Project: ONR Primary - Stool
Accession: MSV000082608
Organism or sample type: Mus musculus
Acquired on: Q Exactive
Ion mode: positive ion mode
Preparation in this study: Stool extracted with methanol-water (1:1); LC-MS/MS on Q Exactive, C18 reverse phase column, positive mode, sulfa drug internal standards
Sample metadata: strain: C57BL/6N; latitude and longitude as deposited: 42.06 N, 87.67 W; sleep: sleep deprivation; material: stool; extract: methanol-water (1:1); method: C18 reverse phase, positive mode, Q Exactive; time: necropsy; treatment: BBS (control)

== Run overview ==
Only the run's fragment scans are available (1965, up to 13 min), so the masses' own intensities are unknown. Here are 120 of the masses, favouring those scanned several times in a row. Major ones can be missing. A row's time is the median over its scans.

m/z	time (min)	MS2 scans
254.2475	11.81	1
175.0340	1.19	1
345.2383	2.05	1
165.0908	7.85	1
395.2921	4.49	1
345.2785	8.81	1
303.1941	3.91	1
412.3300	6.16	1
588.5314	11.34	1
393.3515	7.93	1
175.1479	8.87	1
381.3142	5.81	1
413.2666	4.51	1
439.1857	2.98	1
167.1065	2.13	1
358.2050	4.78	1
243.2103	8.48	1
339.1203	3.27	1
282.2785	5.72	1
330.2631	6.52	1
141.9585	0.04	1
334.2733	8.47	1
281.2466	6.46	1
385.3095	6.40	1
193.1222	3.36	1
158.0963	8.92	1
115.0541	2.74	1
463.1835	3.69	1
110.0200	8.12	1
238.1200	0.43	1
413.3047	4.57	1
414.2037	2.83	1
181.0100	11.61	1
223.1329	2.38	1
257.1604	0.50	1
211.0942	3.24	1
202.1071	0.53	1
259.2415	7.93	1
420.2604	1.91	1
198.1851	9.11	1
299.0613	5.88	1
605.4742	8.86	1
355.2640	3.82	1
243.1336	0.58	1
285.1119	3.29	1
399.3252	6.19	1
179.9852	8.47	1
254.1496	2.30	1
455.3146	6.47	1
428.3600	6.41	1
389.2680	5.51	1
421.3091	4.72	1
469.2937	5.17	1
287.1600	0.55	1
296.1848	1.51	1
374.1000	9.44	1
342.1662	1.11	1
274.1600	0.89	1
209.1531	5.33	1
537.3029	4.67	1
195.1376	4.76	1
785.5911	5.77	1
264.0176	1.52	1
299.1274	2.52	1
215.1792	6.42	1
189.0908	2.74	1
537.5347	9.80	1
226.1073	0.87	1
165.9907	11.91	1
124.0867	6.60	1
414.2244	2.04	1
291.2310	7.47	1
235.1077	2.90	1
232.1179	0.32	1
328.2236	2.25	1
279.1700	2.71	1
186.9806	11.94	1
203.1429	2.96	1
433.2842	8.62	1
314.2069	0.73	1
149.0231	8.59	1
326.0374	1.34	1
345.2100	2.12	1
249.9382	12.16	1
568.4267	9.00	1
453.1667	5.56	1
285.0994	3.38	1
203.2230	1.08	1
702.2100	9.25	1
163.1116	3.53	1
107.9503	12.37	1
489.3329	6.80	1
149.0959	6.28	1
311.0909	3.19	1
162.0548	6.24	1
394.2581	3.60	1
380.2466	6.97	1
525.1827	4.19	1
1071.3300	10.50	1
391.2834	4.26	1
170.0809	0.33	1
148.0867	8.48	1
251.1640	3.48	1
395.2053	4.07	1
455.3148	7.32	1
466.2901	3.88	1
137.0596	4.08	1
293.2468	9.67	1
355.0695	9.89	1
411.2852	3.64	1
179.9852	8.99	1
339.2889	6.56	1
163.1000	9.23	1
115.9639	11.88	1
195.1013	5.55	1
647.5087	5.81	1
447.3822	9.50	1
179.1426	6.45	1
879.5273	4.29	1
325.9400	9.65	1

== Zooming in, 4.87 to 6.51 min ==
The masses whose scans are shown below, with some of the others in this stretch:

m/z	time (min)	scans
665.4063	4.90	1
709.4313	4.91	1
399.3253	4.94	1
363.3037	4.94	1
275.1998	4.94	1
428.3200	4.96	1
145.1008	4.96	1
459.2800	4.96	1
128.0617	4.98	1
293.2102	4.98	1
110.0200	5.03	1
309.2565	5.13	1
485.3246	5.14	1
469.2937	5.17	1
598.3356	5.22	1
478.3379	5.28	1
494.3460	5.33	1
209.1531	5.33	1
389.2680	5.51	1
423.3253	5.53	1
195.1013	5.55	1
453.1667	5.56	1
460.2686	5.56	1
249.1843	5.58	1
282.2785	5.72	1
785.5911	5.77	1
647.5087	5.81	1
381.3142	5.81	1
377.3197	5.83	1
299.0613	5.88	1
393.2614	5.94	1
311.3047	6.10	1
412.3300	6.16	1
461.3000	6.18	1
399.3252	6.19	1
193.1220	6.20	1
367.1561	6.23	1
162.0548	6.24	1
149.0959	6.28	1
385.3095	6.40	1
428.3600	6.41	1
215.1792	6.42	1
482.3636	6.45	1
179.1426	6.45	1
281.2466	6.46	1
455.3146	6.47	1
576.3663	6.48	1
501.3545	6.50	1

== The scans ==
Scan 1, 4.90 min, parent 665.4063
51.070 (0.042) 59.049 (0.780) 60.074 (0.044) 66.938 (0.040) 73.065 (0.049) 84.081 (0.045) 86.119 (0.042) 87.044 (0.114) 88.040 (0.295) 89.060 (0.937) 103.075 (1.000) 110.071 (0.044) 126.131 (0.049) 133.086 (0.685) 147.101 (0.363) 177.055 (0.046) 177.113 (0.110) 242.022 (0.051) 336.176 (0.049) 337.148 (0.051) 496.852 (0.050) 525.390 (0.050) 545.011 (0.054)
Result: By mass alone: 133.086 C6H13O3+, 103.075 C5H11O2+, 89.060 C4H9O2+, 88.040 C3H6NO2+, 87.044 C4H7O2+, 59.049 C3H7O+.

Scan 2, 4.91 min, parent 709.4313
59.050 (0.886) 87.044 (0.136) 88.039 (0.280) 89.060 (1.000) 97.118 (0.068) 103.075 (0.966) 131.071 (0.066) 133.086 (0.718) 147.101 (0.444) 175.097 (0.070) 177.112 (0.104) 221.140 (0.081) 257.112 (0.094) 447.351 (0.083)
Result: By mass alone: 147.101 C7H15O3+, 133.086 C6H13O3+, 131.071 C6H11O3+, 103.075 C5H11O2+, 89.060 C4H9O2+, 88.039 C3H6NO2+, 87.044 C4H7O2+, 59.050 C3H7O+.

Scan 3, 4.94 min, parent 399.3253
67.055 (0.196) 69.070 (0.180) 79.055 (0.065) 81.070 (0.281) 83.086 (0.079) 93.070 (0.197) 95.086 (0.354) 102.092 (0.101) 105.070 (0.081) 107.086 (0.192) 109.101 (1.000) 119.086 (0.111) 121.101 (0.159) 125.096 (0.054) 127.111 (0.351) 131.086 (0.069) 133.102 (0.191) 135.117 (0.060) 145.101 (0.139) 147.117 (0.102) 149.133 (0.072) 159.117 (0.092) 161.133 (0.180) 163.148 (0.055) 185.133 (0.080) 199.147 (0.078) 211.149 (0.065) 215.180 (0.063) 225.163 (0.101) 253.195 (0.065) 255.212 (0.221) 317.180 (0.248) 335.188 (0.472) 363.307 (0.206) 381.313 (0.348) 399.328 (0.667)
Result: By mass alone: 163.148 C12H19+, 161.133 C12H17+, 159.117 C12H15+, 149.133 C11H17+, 147.117 C11H15+, 145.101 C11H13+, 135.117 C10H15+, 133.102 C10H13+, 131.086 C10H11+, 127.111 C8H15O+, 125.096 C8H13O+, 121.101 C9H13+, 119.086 C9H11+, 109.101 C8H13+, 107.086 C8H11+, 105.070 C8H9+, 102.092 C5H12NO+, 95.086 C7H11+, 93.070 C7H9+, 83.086 C6H11+, 81.070 C6H9+, 79.055 C6H7+, 69.070 C5H9+, 67.055 C5H7+.

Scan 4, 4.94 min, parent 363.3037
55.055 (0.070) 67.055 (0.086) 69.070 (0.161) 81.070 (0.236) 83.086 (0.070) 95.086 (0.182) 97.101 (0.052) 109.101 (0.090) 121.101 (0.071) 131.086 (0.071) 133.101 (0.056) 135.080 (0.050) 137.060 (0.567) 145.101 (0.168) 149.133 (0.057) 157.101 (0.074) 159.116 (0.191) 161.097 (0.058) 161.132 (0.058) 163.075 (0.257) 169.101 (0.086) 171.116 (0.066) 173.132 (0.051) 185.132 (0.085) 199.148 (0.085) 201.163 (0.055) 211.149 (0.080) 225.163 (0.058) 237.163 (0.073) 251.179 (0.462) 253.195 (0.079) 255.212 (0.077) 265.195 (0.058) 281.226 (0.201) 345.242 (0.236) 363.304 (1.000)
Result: By mass alone: 173.132 C13H17+, 171.116 C13H15+, 169.101 C13H13+, 161.132 C12H17+, 159.116 C12H15+, 157.101 C12H13+, 149.133 C11H17+, 145.101 C11H13+, 135.080 C9H11O+, 133.101 C10H13+, 131.086 C10H11+, 121.101 C9H13+, 109.101 C8H13+, 97.101 C7H13+, 95.086 C7H11+, 83.086 C6H11+, 81.070 C6H9+, 69.070 C5H9+, 67.055 C5H7+, 55.055 C4H7+.

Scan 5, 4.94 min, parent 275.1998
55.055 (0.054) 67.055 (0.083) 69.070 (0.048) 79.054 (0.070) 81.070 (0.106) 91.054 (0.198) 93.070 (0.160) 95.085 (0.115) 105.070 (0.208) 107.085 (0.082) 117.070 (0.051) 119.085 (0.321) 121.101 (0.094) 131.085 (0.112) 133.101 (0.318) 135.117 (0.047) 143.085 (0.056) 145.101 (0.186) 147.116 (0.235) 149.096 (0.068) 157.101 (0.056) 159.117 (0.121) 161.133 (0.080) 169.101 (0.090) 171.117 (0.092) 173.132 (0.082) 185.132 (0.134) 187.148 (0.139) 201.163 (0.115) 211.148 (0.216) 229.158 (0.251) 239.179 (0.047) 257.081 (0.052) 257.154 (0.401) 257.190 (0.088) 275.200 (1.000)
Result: Composition C18H27O2+; not identified further. Confidence 1.00.
Peak formulas, by exact mass:
  275.200 = precursor
  257.190 = C18H25O+ (H2O lost)
  239.179 = C18H23+ (2 H2O lost)
  229.158 = C16H21O+ (C2H6O lost)
  211.148 = C16H19+
  201.163 = C15H21+ (C3H6O2 lost)
  187.148 = C14H19+ (C4H8O2 lost)
  185.132 = C14H17+ (C4H10O2 lost)
  173.132 = C13H17+
  171.117 = C13H15+
  161.133 = C12H17+
  159.117 = C12H15+
  157.101 = C12H13+
  149.096 = C10H13O+
  147.116 = C11H15+
  145.101 = C11H13+
  143.085 = C11H11+
  135.117 = C10H15+
  133.101 = C10H13+
  131.085 = C10H11+
  121.101 = C9H13+
  119.085 = C9H11+
  117.070 = C9H9+
  107.085 = C8H11+
  105.070 = C8H9+
  95.085 = C7H11+
  93.070 = C7H9+
  91.054 = C7H7+
  81.070 = C6H9+
  79.054 = C6H7+
  69.070 = C5H9+
  67.055 = C5H7+
  55.055 = C4H7+

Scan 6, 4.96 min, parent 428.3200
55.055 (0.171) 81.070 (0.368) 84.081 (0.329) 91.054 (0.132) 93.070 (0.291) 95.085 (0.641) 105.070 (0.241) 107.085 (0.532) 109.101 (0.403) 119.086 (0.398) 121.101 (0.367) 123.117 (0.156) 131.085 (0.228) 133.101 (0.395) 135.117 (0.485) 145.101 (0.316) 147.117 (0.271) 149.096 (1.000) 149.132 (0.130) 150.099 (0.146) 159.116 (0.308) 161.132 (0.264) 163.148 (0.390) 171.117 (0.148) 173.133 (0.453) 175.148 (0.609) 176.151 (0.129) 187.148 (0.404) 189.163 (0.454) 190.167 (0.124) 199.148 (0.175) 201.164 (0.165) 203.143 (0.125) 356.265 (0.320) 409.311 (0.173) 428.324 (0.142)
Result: By mass alone: 173.133 C13H17+, 171.117 C13H15+, 163.148 C12H19+, 161.132 C12H17+, 159.116 C12H15+, 149.132 C11H17+, 149.096 C10H13O+, 147.117 C11H15+, 145.101 C11H13+, 135.117 C10H15+, 133.101 C10H13+, 131.085 C10H11+, 123.117 C9H15+, 121.101 C9H13+, 119.086 C9H11+, 109.101 C8H13+, 107.085 C8H11+, 105.070 C8H9+, 95.085 C7H11+, 93.070 C7H9+, 91.054 C7H7+, 84.081 C5H10N+, 81.070 C6H9+, 55.055 C4H7+. Tentative formulas, best first: C24H46NO3S+ 0.15.

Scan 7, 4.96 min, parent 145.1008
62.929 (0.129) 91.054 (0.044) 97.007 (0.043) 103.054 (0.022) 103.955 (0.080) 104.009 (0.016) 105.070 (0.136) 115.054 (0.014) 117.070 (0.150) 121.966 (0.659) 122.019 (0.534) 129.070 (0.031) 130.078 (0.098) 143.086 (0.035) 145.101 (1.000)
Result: Composition C11H13+; not identified further. This scan alone may not settle the call. Some main peaks are unassigned, so the spectrum may be mixed.

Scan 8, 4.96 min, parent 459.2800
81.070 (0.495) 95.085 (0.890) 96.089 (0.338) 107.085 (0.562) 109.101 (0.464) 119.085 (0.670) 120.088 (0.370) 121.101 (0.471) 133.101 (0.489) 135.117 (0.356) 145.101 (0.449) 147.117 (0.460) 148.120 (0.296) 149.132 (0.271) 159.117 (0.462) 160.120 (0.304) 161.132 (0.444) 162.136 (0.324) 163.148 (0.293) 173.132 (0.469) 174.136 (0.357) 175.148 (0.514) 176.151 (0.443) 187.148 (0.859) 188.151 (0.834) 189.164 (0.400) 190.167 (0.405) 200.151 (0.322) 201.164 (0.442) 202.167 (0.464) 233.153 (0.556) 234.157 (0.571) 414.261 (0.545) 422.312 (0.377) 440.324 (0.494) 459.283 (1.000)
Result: Ion formula probably C24H40N2NaO5+. This scan alone may not settle the call. Confidence 0.68.
Peak formulas, by exact mass:
  459.283 = precursor
  414.261 = C23H37NNaO4+ (CH3NO lost)
  233.153 = C15H21O2+
  201.164 = C15H21+
  189.164 = C14H21+
  187.148 = C14H19+
  175.148 = C13H19+
  173.132 = C13H17+
  163.148 = C12H19+
  161.132 = C12H17+
  159.117 = C12H15+
  149.132 = C11H17+
  147.117 = C11H15+
  145.101 = C11H13+
  135.117 = C10H15+
  133.101 = C10H13+
  121.101 = C9H13+
  119.085 = C9H11+
  109.101 = C8H13+
  107.085 = C8H11+
  95.085 = C7H11+
  81.070 = C6H9+

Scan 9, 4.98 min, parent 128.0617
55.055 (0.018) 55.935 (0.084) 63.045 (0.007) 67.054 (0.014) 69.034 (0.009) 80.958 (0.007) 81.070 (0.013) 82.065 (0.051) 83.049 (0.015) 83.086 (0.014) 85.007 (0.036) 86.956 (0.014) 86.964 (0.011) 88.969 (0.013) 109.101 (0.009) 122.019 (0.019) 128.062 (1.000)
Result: Likely inorganic or metal-containing ion. This scan alone may not settle the call. Confidence 0.78.

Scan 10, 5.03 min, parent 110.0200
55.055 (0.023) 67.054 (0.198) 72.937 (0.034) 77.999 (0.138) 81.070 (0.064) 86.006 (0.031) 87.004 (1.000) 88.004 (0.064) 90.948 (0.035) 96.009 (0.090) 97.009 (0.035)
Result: No annotation.

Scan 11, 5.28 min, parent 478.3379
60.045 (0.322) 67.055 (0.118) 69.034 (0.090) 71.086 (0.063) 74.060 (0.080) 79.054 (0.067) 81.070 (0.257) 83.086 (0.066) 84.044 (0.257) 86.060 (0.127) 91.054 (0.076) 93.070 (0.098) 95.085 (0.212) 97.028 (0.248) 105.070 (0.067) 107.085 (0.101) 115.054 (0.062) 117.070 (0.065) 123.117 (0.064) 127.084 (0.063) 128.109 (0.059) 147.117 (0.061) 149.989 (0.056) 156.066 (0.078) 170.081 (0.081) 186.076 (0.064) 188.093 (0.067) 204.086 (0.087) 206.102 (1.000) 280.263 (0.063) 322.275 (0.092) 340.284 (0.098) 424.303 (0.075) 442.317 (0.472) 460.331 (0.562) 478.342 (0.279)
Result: Losses from the precursor: 2 H2O to 442.317. By mass alone: 170.081 C8H12NO3+, 156.066 C7H10NO3+, 147.117 C11H15+, 123.117 C9H15+, 117.070 C9H9+, 115.054 C9H7+, 107.085 C8H11+, 105.070 C8H9+, 97.028 C5H5O2+, 95.085 C7H11+, 93.070 C7H9+, 91.054 C7H7+, 86.060 C4H8NO+, 84.044 C4H6NO+, 83.086 C6H11+, 81.070 C6H9+, 79.054 C6H7+, 74.060 C3H8NO+, 71.086 C5H11+, 69.034 C4H5O+, 67.055 C5H7+, 60.045 C2H6NO+.

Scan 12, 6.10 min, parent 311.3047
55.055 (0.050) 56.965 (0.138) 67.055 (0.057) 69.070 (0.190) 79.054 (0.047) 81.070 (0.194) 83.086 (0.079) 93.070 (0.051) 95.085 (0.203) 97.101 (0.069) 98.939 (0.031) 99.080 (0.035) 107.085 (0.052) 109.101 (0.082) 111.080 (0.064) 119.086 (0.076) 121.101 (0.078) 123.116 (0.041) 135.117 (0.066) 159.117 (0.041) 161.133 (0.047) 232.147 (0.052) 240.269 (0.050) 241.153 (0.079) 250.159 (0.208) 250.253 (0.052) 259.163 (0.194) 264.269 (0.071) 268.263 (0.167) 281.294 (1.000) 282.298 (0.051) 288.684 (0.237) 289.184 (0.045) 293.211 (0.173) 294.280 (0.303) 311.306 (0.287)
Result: Ion formula probably C19H39N2O+. Confidence 0.88.
Peak formulas, by exact mass:
  311.306 = precursor
  294.280 = C19H36NO+ (NH3 lost)
  281.294 = C18H37N2+ (CH2O lost)
  268.263 = C17H34NO+ (C2H5N lost)
  264.269 = C18H34N+ (CH5NO lost)
  250.253 = C17H32N+ (C2H7NO lost)
  240.269 = C16H34N+ (C3H5NO lost)
  161.133 = C12H17+
  159.117 = C12H15+
  135.117 = C10H15+
  123.116 = C9H15+
  121.101 = C9H13+
  119.086 = C9H11+
  111.080 = C7H11O+
  109.101 = C8H13+
  107.085 = C8H11+
  97.101 = C7H13+
  95.085 = C7H11+
  93.070 = C7H9+
  83.086 = C6H11+
  81.070 = C6H9+
  79.054 = C6H7+
  69.070 = C5H9+
  67.055 = C5H7+
  55.055 = C4H7+

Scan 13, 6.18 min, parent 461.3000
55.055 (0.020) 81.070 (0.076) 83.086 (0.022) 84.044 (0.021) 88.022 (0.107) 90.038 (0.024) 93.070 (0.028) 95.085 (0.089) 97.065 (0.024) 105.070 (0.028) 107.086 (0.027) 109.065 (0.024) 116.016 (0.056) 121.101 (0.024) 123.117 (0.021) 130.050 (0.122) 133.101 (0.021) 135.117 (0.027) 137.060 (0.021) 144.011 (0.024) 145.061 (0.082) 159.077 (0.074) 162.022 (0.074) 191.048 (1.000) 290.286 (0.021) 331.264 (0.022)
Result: By mass alone: 145.061 C5H9N2O3+, 130.050 C5H8NO3+, 95.085 C7H11+, 81.070 C6H9+. Tentative formulas, best first: C26H41N2O5+ 0.40.

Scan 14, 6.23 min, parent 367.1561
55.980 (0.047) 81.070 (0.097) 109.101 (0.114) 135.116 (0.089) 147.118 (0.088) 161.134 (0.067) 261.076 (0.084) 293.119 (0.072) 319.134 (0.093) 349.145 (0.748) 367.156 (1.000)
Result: Losses from the precursor: H2O to 349.145. Tentative formulas, best first: C20H20FN4O2+ 0.66. If right, neutral C20H19FN4O2, [M+H]+. Under C20H20FN4O2+: fragments: 349.145 C20H18FN4O+, 319.134 C19H16FN4+, 293.119 C17H14FN4+, 261.076 C15H9N4O+, 135.116 C10H15+, 109.101 C8H13+, 81.070 C6H9+.

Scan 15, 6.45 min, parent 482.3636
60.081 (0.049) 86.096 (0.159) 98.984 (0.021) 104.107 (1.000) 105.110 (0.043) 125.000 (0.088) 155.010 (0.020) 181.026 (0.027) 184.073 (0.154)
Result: By mass alone: 104.107 C5H14NO+, 86.096 C5H12N+.

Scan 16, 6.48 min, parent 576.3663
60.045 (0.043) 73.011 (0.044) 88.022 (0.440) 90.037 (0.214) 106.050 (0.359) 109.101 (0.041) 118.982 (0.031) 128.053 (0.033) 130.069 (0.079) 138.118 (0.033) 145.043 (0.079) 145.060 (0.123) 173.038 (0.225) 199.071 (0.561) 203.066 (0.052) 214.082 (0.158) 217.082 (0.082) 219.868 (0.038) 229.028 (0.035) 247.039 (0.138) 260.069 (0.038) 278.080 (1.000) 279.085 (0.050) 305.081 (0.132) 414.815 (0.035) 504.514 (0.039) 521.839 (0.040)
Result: By mass alone: 145.060 C5H9N2O3+, 106.050 C3H8NO3+.

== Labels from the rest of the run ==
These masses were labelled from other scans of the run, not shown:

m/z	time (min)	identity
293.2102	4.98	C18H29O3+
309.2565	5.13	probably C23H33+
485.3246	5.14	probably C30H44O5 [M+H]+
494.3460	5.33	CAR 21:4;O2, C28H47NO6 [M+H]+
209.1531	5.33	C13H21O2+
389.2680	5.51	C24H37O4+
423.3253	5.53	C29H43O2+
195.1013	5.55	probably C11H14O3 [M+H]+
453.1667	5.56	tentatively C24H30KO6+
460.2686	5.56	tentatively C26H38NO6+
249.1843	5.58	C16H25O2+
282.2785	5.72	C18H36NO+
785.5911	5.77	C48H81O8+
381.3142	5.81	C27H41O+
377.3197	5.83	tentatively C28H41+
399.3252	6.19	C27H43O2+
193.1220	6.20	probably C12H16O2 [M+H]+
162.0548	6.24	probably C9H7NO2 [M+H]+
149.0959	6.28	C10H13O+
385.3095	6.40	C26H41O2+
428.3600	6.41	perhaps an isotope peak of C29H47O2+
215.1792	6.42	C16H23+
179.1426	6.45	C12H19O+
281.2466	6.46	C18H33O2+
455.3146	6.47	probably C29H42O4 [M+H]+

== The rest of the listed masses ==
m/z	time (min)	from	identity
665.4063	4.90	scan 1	unlabelled
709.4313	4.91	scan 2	unlabelled
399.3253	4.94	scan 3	unlabelled
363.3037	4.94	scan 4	unlabelled
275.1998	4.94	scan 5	C18H27O2+
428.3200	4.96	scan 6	unlabelled
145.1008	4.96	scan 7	probably C11H13+ (the spectrum may be mixed)
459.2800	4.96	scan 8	tentatively C24H40N2NaO5+
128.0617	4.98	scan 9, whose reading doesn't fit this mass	unlabelled
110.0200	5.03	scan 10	unlabelled
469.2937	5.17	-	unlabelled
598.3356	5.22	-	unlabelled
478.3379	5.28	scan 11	unlabelled
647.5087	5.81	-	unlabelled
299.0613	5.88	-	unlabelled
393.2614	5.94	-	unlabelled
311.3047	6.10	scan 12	tentatively C19H39N2O+
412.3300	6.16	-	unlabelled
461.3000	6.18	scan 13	unlabelled
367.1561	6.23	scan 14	unlabelled
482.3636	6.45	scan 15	unlabelled
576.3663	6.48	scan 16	unlabelled
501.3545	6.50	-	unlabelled